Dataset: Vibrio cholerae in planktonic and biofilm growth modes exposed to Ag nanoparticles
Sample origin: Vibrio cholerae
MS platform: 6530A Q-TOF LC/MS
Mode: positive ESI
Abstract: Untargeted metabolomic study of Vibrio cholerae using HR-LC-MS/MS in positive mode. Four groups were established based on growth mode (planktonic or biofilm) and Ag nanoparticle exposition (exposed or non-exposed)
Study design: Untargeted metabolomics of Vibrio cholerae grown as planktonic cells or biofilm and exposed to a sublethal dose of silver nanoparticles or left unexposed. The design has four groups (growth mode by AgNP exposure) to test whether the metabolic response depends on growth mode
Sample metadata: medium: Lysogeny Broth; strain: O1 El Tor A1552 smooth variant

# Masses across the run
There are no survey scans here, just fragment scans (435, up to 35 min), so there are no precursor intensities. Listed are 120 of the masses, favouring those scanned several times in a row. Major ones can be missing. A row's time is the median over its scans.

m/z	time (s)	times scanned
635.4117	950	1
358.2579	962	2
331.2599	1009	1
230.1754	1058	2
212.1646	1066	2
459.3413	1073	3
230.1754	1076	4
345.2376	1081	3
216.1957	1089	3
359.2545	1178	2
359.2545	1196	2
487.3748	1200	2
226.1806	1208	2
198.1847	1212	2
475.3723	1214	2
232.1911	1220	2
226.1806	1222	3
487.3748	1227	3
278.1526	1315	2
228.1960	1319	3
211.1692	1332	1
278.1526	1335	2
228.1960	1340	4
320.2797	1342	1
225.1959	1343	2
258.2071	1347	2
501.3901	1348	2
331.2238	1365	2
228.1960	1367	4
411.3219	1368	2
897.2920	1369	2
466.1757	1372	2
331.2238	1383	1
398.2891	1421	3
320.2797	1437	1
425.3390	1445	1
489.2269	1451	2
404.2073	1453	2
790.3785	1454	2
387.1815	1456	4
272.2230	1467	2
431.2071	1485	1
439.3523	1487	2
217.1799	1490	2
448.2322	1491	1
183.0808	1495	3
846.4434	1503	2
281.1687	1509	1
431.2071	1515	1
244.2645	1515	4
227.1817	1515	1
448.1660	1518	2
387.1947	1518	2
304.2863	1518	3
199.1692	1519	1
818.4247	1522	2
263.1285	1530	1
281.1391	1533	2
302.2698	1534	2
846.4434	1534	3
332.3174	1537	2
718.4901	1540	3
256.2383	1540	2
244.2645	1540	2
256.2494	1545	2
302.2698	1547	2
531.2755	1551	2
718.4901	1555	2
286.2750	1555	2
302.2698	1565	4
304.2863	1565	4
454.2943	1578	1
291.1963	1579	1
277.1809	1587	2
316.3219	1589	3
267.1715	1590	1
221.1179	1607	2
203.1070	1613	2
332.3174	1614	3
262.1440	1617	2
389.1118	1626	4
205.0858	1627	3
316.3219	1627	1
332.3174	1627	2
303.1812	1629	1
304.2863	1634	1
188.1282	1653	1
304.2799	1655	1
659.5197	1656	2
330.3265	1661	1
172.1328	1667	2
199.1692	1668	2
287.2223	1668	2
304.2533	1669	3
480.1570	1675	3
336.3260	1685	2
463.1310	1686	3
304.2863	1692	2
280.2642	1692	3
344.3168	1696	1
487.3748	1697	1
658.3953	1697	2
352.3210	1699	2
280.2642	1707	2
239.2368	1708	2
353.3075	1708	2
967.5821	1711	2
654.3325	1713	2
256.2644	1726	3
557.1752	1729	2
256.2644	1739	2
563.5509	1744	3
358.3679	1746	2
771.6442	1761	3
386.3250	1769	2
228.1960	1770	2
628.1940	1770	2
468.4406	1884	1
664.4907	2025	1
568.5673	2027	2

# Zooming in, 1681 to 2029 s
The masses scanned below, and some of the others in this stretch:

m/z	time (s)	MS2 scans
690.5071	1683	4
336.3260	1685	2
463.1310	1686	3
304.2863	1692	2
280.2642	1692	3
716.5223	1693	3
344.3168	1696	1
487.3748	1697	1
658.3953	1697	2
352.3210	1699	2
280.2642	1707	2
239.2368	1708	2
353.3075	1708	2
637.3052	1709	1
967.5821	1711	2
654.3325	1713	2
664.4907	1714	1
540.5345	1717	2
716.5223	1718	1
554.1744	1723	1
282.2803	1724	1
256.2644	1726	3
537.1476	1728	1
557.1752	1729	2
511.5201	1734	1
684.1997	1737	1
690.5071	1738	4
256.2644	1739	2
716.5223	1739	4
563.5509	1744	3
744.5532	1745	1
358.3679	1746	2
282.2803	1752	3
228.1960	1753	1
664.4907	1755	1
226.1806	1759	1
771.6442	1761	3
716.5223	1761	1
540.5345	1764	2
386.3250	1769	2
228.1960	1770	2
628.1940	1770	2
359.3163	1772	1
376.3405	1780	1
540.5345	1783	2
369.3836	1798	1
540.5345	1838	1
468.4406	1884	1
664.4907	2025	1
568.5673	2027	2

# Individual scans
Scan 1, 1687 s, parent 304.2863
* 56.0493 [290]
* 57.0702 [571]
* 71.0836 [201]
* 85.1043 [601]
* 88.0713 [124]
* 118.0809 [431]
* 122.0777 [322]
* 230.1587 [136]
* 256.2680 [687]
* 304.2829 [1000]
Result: The ion is C17H38NO3+. A better scan would help confirm this. Some main peaks are unassigned, so the spectrum may be mixed.

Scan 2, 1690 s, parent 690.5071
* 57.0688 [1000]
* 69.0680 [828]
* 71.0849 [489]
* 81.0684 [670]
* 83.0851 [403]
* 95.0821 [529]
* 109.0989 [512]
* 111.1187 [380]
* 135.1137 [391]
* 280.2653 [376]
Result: [M+H]+ of PE 32:1, C37H72NO8P.

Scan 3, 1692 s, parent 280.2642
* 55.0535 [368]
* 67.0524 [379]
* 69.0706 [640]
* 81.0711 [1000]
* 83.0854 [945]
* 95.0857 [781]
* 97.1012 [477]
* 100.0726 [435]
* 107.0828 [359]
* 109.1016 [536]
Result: The ion is C18H34NO+. (p = 1.00).
Peaks: m/z 109.1016 C8H13+ | m/z 97.1012 C7H13+ | m/z 95.0857 C7H11+ | m/z 83.0854 C6H11+ | m/z 69.0706 C5H9+ | m/z 55.0535 C4H7+

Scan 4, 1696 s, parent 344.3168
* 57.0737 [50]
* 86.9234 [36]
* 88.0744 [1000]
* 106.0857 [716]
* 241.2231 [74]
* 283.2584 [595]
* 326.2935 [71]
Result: [M+H]+ of C20H41NO3; a weak lead is N,N-bis(2-hydroxyethyl)hexadecanamide, CCCCCCCCCCCCCCCC(=O)N(CCO)CCO or something close to it. (p = 0.64).
Peaks: m/z 106.0857 C4H12NO2+ | m/z 88.0744 C4H10NO+

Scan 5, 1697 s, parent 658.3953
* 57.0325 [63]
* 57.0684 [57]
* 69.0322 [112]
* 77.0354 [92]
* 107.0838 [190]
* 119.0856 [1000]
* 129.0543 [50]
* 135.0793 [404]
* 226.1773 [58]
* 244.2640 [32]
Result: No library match. No formula scored well. Low-mass fragments fit 119.0856 C9H11+, 57.0684 C4H9+, 57.0325 C3H5O+.

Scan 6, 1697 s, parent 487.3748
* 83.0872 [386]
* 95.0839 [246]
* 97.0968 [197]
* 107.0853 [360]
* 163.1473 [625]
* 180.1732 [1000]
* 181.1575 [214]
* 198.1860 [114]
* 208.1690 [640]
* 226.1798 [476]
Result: Ion formula probably C26H51N2O6+. (p = 0.81).
Peaks: m/z 226.1798 C13H24NO2+ | m/z 208.1690 C13H22NO+ | m/z 198.1860 C12H24NO+ | m/z 181.1575 C12H21O+ | m/z 180.1732 C12H22N+ | m/z 163.1473 C12H19+ | m/z 107.0853 C8H11+ | m/z 95.0839 C7H11+

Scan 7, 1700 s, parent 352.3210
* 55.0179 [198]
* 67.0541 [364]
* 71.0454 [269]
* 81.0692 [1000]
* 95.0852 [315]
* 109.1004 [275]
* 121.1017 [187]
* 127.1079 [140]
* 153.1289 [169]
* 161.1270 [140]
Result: Ion formula probably C22H42NO2+. (p = 0.86).
Peaks: m/z 121.1017 C9H13+ | m/z 109.1004 C8H13+ | m/z 95.0852 C7H11+ | m/z 81.0692 C6H9+ | m/z 67.0541 C5H7+ | m/z 55.0179 C3H3O+

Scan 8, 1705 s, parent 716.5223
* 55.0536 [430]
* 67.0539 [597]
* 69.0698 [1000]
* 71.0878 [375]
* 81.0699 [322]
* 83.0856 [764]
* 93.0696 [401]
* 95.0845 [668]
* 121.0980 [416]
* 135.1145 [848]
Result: Ion formula probably C39H75NO8P+. (p = 0.85).
Peaks: m/z 95.0845 C7H11+ | m/z 93.0696 C7H9+ | m/z 83.0856 C6H11+ | m/z 81.0699 C6H9+ | m/z 69.0698 C5H9+ | m/z 67.0539 C5H7+ | m/z 55.0536 C4H7+

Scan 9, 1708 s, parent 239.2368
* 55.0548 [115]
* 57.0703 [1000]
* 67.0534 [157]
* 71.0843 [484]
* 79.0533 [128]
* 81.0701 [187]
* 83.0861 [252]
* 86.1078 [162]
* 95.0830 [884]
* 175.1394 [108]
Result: The ion is C16H31O+. (p = 1.00).
Peaks: m/z 83.0861 C6H11+ | m/z 81.0701 C6H9+ | m/z 79.0533 C6H7+ | m/z 71.0843 C5H11+ | m/z 67.0534 C5H7+ | m/z 57.0703 C4H9+ | m/z 55.0548 C4H7+

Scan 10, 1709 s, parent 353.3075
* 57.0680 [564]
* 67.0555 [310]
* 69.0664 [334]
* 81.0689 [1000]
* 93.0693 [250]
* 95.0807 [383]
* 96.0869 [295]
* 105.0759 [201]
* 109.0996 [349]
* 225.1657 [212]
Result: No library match. No formula scored well. Low-mass fragments fit 93.0693 C7H9+.

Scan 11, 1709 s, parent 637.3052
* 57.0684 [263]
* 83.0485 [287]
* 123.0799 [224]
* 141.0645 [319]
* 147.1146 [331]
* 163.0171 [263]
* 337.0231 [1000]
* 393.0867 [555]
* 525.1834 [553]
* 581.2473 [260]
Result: Tentatively CC(C)(C)c1ccc(OP2(=O)OCC3(CO2)COP(=O)(Oc2ccc(C(C)(C)C)cc2C(C)(C)C)OC3)c(C(C)(C)C)c1 (C33H50O8P2, [M+H]+). (p = 0.59).
Peaks: m/z 393.0867 C15H23O8P2+ | m/z 123.0799 C8H11O+ | m/z 83.0485 C5H7O+ | m/z 57.0684 C4H9+
Chance of each structure for C33H50O8P2 [M+H]+: CC(C)(C)c1ccc(OP2(=O)OCC3(CO2)COP(=O)(Oc2ccc(C(C)(C)C)cc2C(C)(C)C)OC3)c(C(C)(C)C)c1 0.59 | none of these 0.41

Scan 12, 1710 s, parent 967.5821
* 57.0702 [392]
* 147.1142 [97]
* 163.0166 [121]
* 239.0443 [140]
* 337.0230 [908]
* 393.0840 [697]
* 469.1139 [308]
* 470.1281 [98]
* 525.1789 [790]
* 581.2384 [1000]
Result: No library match. No formula scored well. Low-mass fragments fit 57.0702 C4H9+.

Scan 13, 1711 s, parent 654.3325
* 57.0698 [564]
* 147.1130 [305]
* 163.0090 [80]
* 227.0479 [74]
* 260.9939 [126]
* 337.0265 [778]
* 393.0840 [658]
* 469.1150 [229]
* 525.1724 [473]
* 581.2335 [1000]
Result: Ion formula probably C33H54NO8P2+.

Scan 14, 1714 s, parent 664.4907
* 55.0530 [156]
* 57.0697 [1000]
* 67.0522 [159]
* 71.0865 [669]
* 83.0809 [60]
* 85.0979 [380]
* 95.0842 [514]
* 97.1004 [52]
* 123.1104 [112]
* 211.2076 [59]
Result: The ion is C35H71NO8P+. (p = 0.99).
Peaks: m/z 97.1004 C7H13+ | m/z 95.0842 C7H11+ | m/z 71.0865 C5H11+ | m/z 57.0697 C4H9+ | m/z 55.0530 C4H7+

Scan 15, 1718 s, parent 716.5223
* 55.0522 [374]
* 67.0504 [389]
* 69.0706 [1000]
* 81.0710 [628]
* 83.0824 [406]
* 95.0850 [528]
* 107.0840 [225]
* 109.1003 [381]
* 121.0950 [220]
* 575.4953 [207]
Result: Likely formula C39H74NO8P ([M+H]+, ion C39H75NO8P+). (p = 0.79).
Peaks: m/z 109.1003 C8H13+ | m/z 107.0840 C8H11+ | m/z 95.0850 C7H11+ | m/z 69.0706 C5H9+

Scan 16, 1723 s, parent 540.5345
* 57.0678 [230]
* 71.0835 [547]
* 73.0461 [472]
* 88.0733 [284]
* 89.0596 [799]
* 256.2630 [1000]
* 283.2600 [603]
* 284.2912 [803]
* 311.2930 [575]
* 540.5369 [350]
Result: Ion formula probably C34H70NO3+. (p = 0.73).
Peaks: m/z 540.5369 C34H70NO3+ (precursor) | m/z 311.2930 C20H39O2+ | m/z 283.2600 C18H35O2+ | m/z 256.2630 C16H34NO+

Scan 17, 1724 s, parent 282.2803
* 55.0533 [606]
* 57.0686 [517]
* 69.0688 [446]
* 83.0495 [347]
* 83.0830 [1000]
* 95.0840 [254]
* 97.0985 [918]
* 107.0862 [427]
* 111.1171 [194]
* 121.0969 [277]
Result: The ion is C18H36NO+. (p = 1.00).
Peaks: m/z 111.1171 C8H15+ | m/z 107.0862 C8H11+ | m/z 95.0840 C7H11+ | m/z 83.0495 C5H7O+ | m/z 69.0688 C5H9+ | m/z 57.0686 C4H9+ | m/z 55.0533 C4H7+

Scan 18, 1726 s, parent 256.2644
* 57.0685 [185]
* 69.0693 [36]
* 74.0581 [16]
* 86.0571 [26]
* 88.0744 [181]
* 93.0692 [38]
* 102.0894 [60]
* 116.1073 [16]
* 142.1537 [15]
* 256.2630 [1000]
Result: [M+H]+ of C16H33NO; probably Palmitamide, CCCCCCCCCCCCCCCC(N)=O or a near isomer. (p = 0.84). Likely class: Fatty Acyls.
Peaks: m/z 256.2630 C16H34NO+ (precursor) | m/z 116.1073 C6H14NO+ | m/z 93.0692 C7H9+ | m/z 88.0744 C4H10NO+ | m/z 69.0693 C5H9+ | m/z 57.0685 C4H9+

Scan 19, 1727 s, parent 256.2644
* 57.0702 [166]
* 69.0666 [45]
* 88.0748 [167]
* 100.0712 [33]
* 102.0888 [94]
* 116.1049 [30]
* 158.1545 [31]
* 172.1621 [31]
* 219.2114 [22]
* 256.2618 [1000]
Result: [M+H]+ of C16H33NO; a weak lead is Palmitamide, CCCCCCCCCCCCCCCC(N)=O or something close to it. A better scan would help confirm this. (p = 0.62).
Peaks: m/z 256.2618 C16H34NO+ (precursor) | m/z 158.1545 C9H20NO+ (C7H14 lost) | m/z 88.0748 C4H10NO+ | m/z 57.0702 C4H9+

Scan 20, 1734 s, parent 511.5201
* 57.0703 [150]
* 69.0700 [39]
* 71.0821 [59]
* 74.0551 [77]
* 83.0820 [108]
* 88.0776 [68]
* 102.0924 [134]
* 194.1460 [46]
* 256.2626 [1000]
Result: [2M+H]+ of C16H33NO; a weak lead is Palmitamide, CCCCCCCCCCCCCCCC(N)=O or something close to it. This ion alone may not settle the call. (p = 0.61).
Peaks: m/z 256.2626 C16H34NO+ | m/z 57.0703 C4H9+

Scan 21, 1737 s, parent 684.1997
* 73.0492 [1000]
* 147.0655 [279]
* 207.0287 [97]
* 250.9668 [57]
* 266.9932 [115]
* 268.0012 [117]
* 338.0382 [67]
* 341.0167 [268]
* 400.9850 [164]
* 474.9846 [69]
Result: Reads as siloxane background ion. (p = 0.95)

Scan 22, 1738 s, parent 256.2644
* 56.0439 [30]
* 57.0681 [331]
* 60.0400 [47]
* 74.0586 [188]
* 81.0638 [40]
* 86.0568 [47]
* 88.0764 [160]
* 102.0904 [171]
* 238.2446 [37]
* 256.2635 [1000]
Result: Elutes with scan 20, and the two masses fit one molecule, C16H33NO, as [2M+H]+ there and [M+H]+ here. [M+H]+ of C16H33NO; a weak lead is Palmitamide, CCCCCCCCCCCCCCCC(N)=O or something close to it. (p = 0.53).
Peaks: m/z 256.2635 C16H34NO+ (precursor) | m/z 102.0904 C5H12NO+ | m/z 88.0764 C4H10NO+ | m/z 74.0586 C3H8NO+

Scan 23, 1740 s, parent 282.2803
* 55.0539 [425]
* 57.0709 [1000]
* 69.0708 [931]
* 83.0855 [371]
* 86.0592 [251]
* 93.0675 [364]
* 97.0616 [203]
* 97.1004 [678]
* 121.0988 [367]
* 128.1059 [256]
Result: The ion is C18H36NO+. (p = 1.00).
Peaks: m/z 128.1059 C7H14NO+ | m/z 97.1004 C7H13+ | m/z 86.0592 C4H8NO+ | m/z 83.0855 C6H11+ | m/z 69.0708 C5H9+ | m/z 57.0709 C4H9+ | m/z 55.0539 C4H7+

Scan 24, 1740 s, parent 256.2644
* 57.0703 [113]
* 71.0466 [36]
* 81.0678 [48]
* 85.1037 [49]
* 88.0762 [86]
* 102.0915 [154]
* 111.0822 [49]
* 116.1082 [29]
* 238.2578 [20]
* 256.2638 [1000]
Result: Comes out with scan 20, and together they fit one molecule, C16H33NO, as [2M+H]+ there and [M+H]+ here. [M+H]+ of C16H33NO; a weak lead is Palmitamide, CCCCCCCCCCCCCCCC(N)=O or something close to it. A better scan would help confirm this. (p = 0.56).
Peaks: m/z 256.2638 C16H34NO+ (precursor) | m/z 102.0915 C5H12NO+ | m/z 88.0762 C4H10NO+ | m/z 57.0703 C4H9+
Chance of each structure for C16H33NO [M+H]+: Palmitamide, CCCCCCCCCCCCCCCC(N)=O 0.26 | none of these 0.74

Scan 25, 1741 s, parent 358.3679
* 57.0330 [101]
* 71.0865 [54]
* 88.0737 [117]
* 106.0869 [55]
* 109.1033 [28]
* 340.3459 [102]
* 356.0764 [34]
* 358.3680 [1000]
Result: The ion is C22H48NO2+. A better scan would help confirm this.

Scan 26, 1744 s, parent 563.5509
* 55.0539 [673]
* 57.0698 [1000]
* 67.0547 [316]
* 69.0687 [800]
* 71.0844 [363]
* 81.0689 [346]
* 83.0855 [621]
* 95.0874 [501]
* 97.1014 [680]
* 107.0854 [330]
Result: The ion is C36H71N2O2+. (p = 1.00).
Peaks: m/z 107.0854 C8H11+ | m/z 97.1014 C7H13+ | m/z 83.0855 C6H11+ | m/z 81.0689 C6H9+ | m/z 71.0844 C5H11+ | m/z 69.0687 C5H9+ | m/z 67.0547 C5H7+ | m/z 57.0698 C4H9+ | m/z 55.0539 C4H7+

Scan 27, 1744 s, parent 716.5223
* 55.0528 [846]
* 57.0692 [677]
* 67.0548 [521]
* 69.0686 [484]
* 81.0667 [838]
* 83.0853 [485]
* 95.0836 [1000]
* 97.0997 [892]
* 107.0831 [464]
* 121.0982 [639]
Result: Ion formula probably C39H75NO8P+. (p = 0.85).
Peaks: m/z 97.0997 C7H13+ | m/z 83.0853 C6H11+ | m/z 69.0686 C5H9+ | m/z 67.0548 C5H7+ | m/z 57.0692 C4H9+ | m/z 55.0528 C4H7+

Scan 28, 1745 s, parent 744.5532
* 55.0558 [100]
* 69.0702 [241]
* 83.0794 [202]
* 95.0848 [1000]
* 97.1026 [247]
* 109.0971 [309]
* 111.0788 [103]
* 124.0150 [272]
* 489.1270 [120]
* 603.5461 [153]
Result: Ion formula probably C41H79NO8P+. (p = 0.77).
Peaks: m/z 603.5461 C36H76O4P+ | m/z 111.0788 C7H11O+ | m/z 95.0848 C7H11+ | m/z 69.0702 C5H9+

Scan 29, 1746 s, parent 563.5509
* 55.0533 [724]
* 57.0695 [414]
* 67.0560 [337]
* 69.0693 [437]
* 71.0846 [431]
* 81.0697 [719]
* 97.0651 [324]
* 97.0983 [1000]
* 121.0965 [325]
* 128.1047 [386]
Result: Ion formula probably C36H71N2O2+. (p = 0.58).
Peaks: m/z 121.0965 C4H13N2O2+ | m/z 97.0651 C6H9O+ | m/z 81.0697 C6H9+ | m/z 71.0846 C5H11+ | m/z 69.0693 C5H9+ | m/z 57.0695 C4H9+ | m/z 55.0533 C4H7+
Chance of each structure for C36H67NO2 [M+NH4]+: N-[(Z)-octadec-9-enoyl]octadec-9-enamide, CCCCCCCCC=CCCCCCCCC(=O)NC(=O)CCCCCCCC=CCCCCCCCC 0.21 | none of these 0.79

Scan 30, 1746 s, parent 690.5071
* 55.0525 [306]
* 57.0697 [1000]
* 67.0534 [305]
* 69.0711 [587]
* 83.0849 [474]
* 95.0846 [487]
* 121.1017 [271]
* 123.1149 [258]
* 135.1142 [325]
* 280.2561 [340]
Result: The ion is C37H73NO8P+. A better scan would help confirm this. (p = 0.98).
Peaks: m/z 121.1017 C9H13+ | m/z 95.0846 C7H11+ | m/z 83.0849 C6H11+ | m/z 67.0534 C5H7+ | m/z 57.0697 C4H9+

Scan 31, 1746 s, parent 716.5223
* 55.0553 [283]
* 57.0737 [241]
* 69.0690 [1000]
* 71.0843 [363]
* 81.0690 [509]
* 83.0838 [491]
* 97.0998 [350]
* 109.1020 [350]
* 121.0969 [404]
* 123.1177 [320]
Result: Likely formula C39H74NO8P ([M+H]+, ion C39H75NO8P+). (p = 0.78). Likely class: Glycerophospholipids.
Peaks: m/z 109.1020 C8H13+ | m/z 97.0998 C7H13+ | m/z 81.0690 C6H9+ | m/z 71.0843 C5H11+ | m/z 69.0690 C5H9+ | m/z 55.0553 C4H7+

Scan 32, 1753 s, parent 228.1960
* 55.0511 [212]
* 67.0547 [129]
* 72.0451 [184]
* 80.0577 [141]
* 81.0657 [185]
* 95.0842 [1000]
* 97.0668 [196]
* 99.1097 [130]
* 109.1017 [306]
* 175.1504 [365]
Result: Likely formula C13H25NO2 ([M+H]+, ion C13H26NO2+). A better scan would help confirm this. (p = 0.79).
Peaks: m/z 109.1017 C8H13+ | m/z 95.0842 C7H11+ | m/z 72.0451 C3H6NO+ | m/z 67.0547 C5H7+

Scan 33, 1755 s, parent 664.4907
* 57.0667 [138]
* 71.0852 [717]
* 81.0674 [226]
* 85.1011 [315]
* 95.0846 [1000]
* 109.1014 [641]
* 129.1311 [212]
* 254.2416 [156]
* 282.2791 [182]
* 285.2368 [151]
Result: The ion is C35H71NO8P+. (p = 1.00).
Peaks: m/z 282.2791 C18H36NO+ | m/z 109.1014 C8H13+ | m/z 95.0846 C7H11+ | m/z 85.1011 C6H13+ | m/z 71.0852 C5H11+

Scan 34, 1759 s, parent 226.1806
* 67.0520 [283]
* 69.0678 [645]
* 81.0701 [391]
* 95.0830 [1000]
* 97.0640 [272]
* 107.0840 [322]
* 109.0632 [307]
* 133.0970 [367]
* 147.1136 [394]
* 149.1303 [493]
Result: The ion is C13H24NO2+. Some main peaks are unassigned, so the spectrum may be mixed.

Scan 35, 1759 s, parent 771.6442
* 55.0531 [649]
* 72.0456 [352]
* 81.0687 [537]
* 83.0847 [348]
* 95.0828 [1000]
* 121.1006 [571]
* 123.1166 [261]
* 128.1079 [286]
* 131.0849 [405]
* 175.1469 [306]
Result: Ion formula probably C44H87N2O8+. A better scan would help confirm this. (p = 0.73).
Peaks: m/z 175.1469 C13H19+ | m/z 131.0849 C10H11+ | m/z 123.1166 C9H15+ | m/z 121.1006 C9H13+ | m/z 83.0847 C6H11+ | m/z 81.0687 C6H9+ | m/z 55.0531 C4H7+

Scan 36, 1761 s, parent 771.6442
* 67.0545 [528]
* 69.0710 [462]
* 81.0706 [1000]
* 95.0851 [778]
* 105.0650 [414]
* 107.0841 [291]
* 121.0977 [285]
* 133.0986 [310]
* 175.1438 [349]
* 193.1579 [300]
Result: A weak lead: HexCer 38:2;O2, C44H83NO8, [M+NH4]+. (p = 0.58).
Peaks: m/z 193.1579 C13H21O+ | m/z 175.1438 C8H19N2O2+ | m/z 121.0977 C4H13N2O2+ | m/z 107.0841 C8H11+ | m/z 105.0650 C3H9N2O2+ | m/z 95.0851 C7H11+ | m/z 81.0706 C6H9+ | m/z 67.0545 C5H7+

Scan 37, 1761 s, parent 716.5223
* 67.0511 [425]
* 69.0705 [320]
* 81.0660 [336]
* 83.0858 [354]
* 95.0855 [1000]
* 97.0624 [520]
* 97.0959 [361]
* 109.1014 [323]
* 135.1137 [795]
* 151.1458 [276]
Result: [M+H]+ of PE 34:2, C39H74NO8P. Some main peaks are unassigned, so the spectrum may be mixed.

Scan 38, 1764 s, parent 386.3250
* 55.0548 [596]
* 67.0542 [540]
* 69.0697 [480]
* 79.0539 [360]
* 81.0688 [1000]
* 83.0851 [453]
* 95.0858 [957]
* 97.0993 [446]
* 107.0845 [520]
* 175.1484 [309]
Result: Ion formula probably C22H44NO4+. (p = 0.81).
Peaks: m/z 175.1484 C13H19+ | m/z 107.0845 C8H11+ | m/z 95.0858 C7H11+ | m/z 83.0851 C6H11+ | m/z 81.0688 C6H9+ | m/z 79.0539 C6H7+ | m/z 69.0697 C5H9+ | m/z 67.0542 C5H7+ | m/z 55.0548 C4H7+

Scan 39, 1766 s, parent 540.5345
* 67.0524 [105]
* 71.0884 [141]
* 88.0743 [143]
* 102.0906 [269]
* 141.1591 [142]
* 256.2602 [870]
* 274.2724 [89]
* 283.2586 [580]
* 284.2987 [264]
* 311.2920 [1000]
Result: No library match. No formula scored well. Low-mass fragments fit 88.0743 C4H10NO+.

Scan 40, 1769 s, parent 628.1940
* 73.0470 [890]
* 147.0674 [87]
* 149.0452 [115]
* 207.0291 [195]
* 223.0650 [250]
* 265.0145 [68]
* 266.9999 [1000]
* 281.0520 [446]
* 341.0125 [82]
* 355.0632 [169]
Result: Reads as siloxane background ion. (p = 0.95)

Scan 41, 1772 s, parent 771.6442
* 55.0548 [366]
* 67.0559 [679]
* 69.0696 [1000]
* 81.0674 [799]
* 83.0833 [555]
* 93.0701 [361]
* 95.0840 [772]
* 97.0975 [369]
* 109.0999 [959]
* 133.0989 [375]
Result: Ion formula probably C44H87N2O8+. A better scan would help confirm this.

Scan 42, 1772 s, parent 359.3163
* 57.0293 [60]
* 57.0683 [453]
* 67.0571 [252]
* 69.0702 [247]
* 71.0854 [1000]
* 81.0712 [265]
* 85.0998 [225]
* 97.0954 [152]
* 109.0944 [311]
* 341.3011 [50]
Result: Likely formula C21H42O4 ([M+H]+, ion C21H43O4+). (p = 0.78).
Peaks: m/z 341.3011 C21H41O3+ (H2O lost) | m/z 85.0998 C6H13+ | m/z 71.0854 C5H11+ | m/z 69.0702 C5H9+ | m/z 57.0683 C4H9+

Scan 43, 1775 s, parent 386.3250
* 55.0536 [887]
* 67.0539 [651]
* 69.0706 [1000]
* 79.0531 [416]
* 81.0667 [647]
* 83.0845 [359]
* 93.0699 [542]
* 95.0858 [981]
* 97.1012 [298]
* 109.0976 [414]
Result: Ion formula probably C22H44NO4+. (p = 0.81).
Peaks: m/z 97.1012 C7H13+ | m/z 95.0858 C7H11+ | m/z 93.0699 C7H9+ | m/z 83.0845 C6H11+ | m/z 79.0531 C6H7+ | m/z 69.0706 C5H9+ | m/z 67.0539 C5H7+ | m/z 55.0536 C4H7+

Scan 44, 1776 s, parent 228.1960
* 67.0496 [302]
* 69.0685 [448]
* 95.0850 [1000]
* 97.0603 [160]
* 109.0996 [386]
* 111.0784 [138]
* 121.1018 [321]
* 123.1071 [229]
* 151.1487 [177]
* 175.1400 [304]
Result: The ion is C13H26NO2+. A better scan would help confirm this. (p = 0.96).
Peaks: m/z 151.1487 C11H19+ (C2H7NO2 lost) | m/z 121.1018 C9H13+ | m/z 109.0996 C8H13+ | m/z 95.0850 C7H11+ | m/z 69.0685 C5H9+

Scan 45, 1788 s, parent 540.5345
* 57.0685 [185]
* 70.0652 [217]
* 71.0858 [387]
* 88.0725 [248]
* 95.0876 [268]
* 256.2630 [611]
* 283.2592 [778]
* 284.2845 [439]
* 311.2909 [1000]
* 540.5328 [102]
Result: Ion formula probably C34H70NO3+. (p = 0.62).
Peaks: m/z 540.5328 C34H70NO3+ (precursor) | m/z 311.2909 C20H39O2+ | m/z 256.2630 C16H34NO+ | m/z 71.0858 C5H11+ | m/z 70.0652 C4H8N+ | m/z 57.0685 C4H9+
Chance of each structure for C34H69NO3 [M+H]+: N-(16,18-dihydroxyoctadecyl)hexadecanamide, CCCCCCCCCCCCCCCC(=O)NCCCCCCCCCCCCCCCC(O)CCO 0.12 | none of these 0.88

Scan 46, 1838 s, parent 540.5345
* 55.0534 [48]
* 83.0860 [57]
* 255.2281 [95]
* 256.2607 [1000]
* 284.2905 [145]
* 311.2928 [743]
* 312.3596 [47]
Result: The ion is C34H70NO3+. (p = 0.99).
Peaks: m/z 312.3596 C21H46N+ | m/z 311.2928 C20H39O2+ | m/z 256.2607 C16H34NO+ | m/z 83.0860 C6H11+ | m/z 55.0534 C4H7+

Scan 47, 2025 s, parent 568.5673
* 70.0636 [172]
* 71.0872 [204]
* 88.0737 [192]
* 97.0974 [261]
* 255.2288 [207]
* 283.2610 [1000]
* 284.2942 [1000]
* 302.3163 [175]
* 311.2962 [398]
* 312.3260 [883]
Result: The ion is C36H74NO3+. (p = 0.99).
Peaks: m/z 312.3260 C20H42NO+ | m/z 284.2942 C18H38NO+ | m/z 283.2610 C18H35O2+ | m/z 255.2288 C16H31O2+

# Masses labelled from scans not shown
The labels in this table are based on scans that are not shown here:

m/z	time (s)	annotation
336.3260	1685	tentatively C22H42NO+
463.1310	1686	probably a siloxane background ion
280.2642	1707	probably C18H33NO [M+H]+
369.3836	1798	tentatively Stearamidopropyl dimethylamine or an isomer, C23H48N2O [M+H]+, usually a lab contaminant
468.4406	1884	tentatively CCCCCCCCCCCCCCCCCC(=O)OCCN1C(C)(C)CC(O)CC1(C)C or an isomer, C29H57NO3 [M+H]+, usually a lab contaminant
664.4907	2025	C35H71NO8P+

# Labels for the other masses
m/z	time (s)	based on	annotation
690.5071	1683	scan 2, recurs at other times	likely PE 32:1, C37H72NO8P [M+H]+ (perhaps background, or a peak's tail)
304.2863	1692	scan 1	probably C17H38NO3+ (the spectrum may be mixed)
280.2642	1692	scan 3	C18H34NO+
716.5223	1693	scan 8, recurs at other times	tentatively C39H75NO8P+ (perhaps background, or a peak's tail)
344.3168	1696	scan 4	tentatively N,N-bis(2-hydroxyethyl)hexadecanamide or an isomer, C20H41NO3 [M+H]+, usually a lab contaminant
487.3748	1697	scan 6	tentatively C26H51N2O6+
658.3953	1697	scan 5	not assigned
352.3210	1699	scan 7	tentatively C22H42NO2+
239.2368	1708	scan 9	C16H31O+
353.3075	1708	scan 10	not assigned
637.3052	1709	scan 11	tentatively CC(C)(C)c1ccc(OP2(=O)OCC3(CO2)COP(=O)(Oc2ccc(C(C)(C)C)cc2C(C)(C)C)OC3)c(C(C)(C)C)c1, C33H50O8P2 [M+H]+, usually a lab contaminant
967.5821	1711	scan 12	not assigned
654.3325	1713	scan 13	tentatively C33H54NO8P2+
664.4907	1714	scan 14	C35H71NO8P+
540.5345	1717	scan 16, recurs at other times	tentatively C34H70NO3+ (perhaps background, or a peak's tail)
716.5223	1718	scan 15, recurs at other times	probably C39H74NO8P [M+H]+ (perhaps background, or a peak's tail)
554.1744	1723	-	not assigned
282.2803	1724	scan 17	C18H36NO+
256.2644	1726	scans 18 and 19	likely Palmitamide or an isomer, C16H33NO [M+H]+, usually a lab contaminant
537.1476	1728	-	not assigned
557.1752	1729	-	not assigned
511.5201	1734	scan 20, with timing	probably [2M+H]+ of the molecule that gives 256.2644 (tentatively Palmitamide or an isomer), usually a lab contaminant
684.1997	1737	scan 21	probably a siloxane background ion
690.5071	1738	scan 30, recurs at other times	probably C37H73NO8P+ (perhaps background, or a peak's tail)
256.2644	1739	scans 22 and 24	tentatively Palmitamide or an isomer, C16H33NO [M+H]+, usually a lab contaminant
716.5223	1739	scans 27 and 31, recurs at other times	probably C39H74NO8P [M+H]+ (perhaps background, or a peak's tail)
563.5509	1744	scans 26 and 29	C36H71N2O2+
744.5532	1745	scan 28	tentatively C41H79NO8P+
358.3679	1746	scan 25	probably C22H48NO2+
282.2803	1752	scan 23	C18H36NO+
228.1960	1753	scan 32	probably C13H25NO2 [M+H]+
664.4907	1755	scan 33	C35H71NO8P+
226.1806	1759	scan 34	probably C13H24NO2+ (the spectrum may be mixed)
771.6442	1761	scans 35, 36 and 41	tentatively HexCer 38:2;O2, C44H83NO8 [M+NH4]+
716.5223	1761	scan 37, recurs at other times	likely PE 34:2, C39H74NO8P [M+H]+ (the spectrum may be mixed) (perhaps background, or a peak's tail)
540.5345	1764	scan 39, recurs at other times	not assigned (perhaps background, or a peak's tail)
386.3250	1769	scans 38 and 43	tentatively C22H44NO4+
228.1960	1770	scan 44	probably C13H26NO2+
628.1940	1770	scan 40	probably a siloxane background ion
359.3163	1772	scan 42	probably C21H42O4 [M+H]+
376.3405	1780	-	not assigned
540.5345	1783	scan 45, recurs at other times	tentatively C34H70NO3+ (perhaps background, or a peak's tail)
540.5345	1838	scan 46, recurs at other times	C34H70NO3+ (perhaps background, or a peak's tail)
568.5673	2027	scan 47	C36H74NO3+

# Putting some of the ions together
- At 1739 s, 2 masses probably come from one molecule, tentatively Palmitamide or an isomer (C16H33NO), usually a lab contaminant: 256.2644 [M+H]+ and 511.5201 [2M+H]+.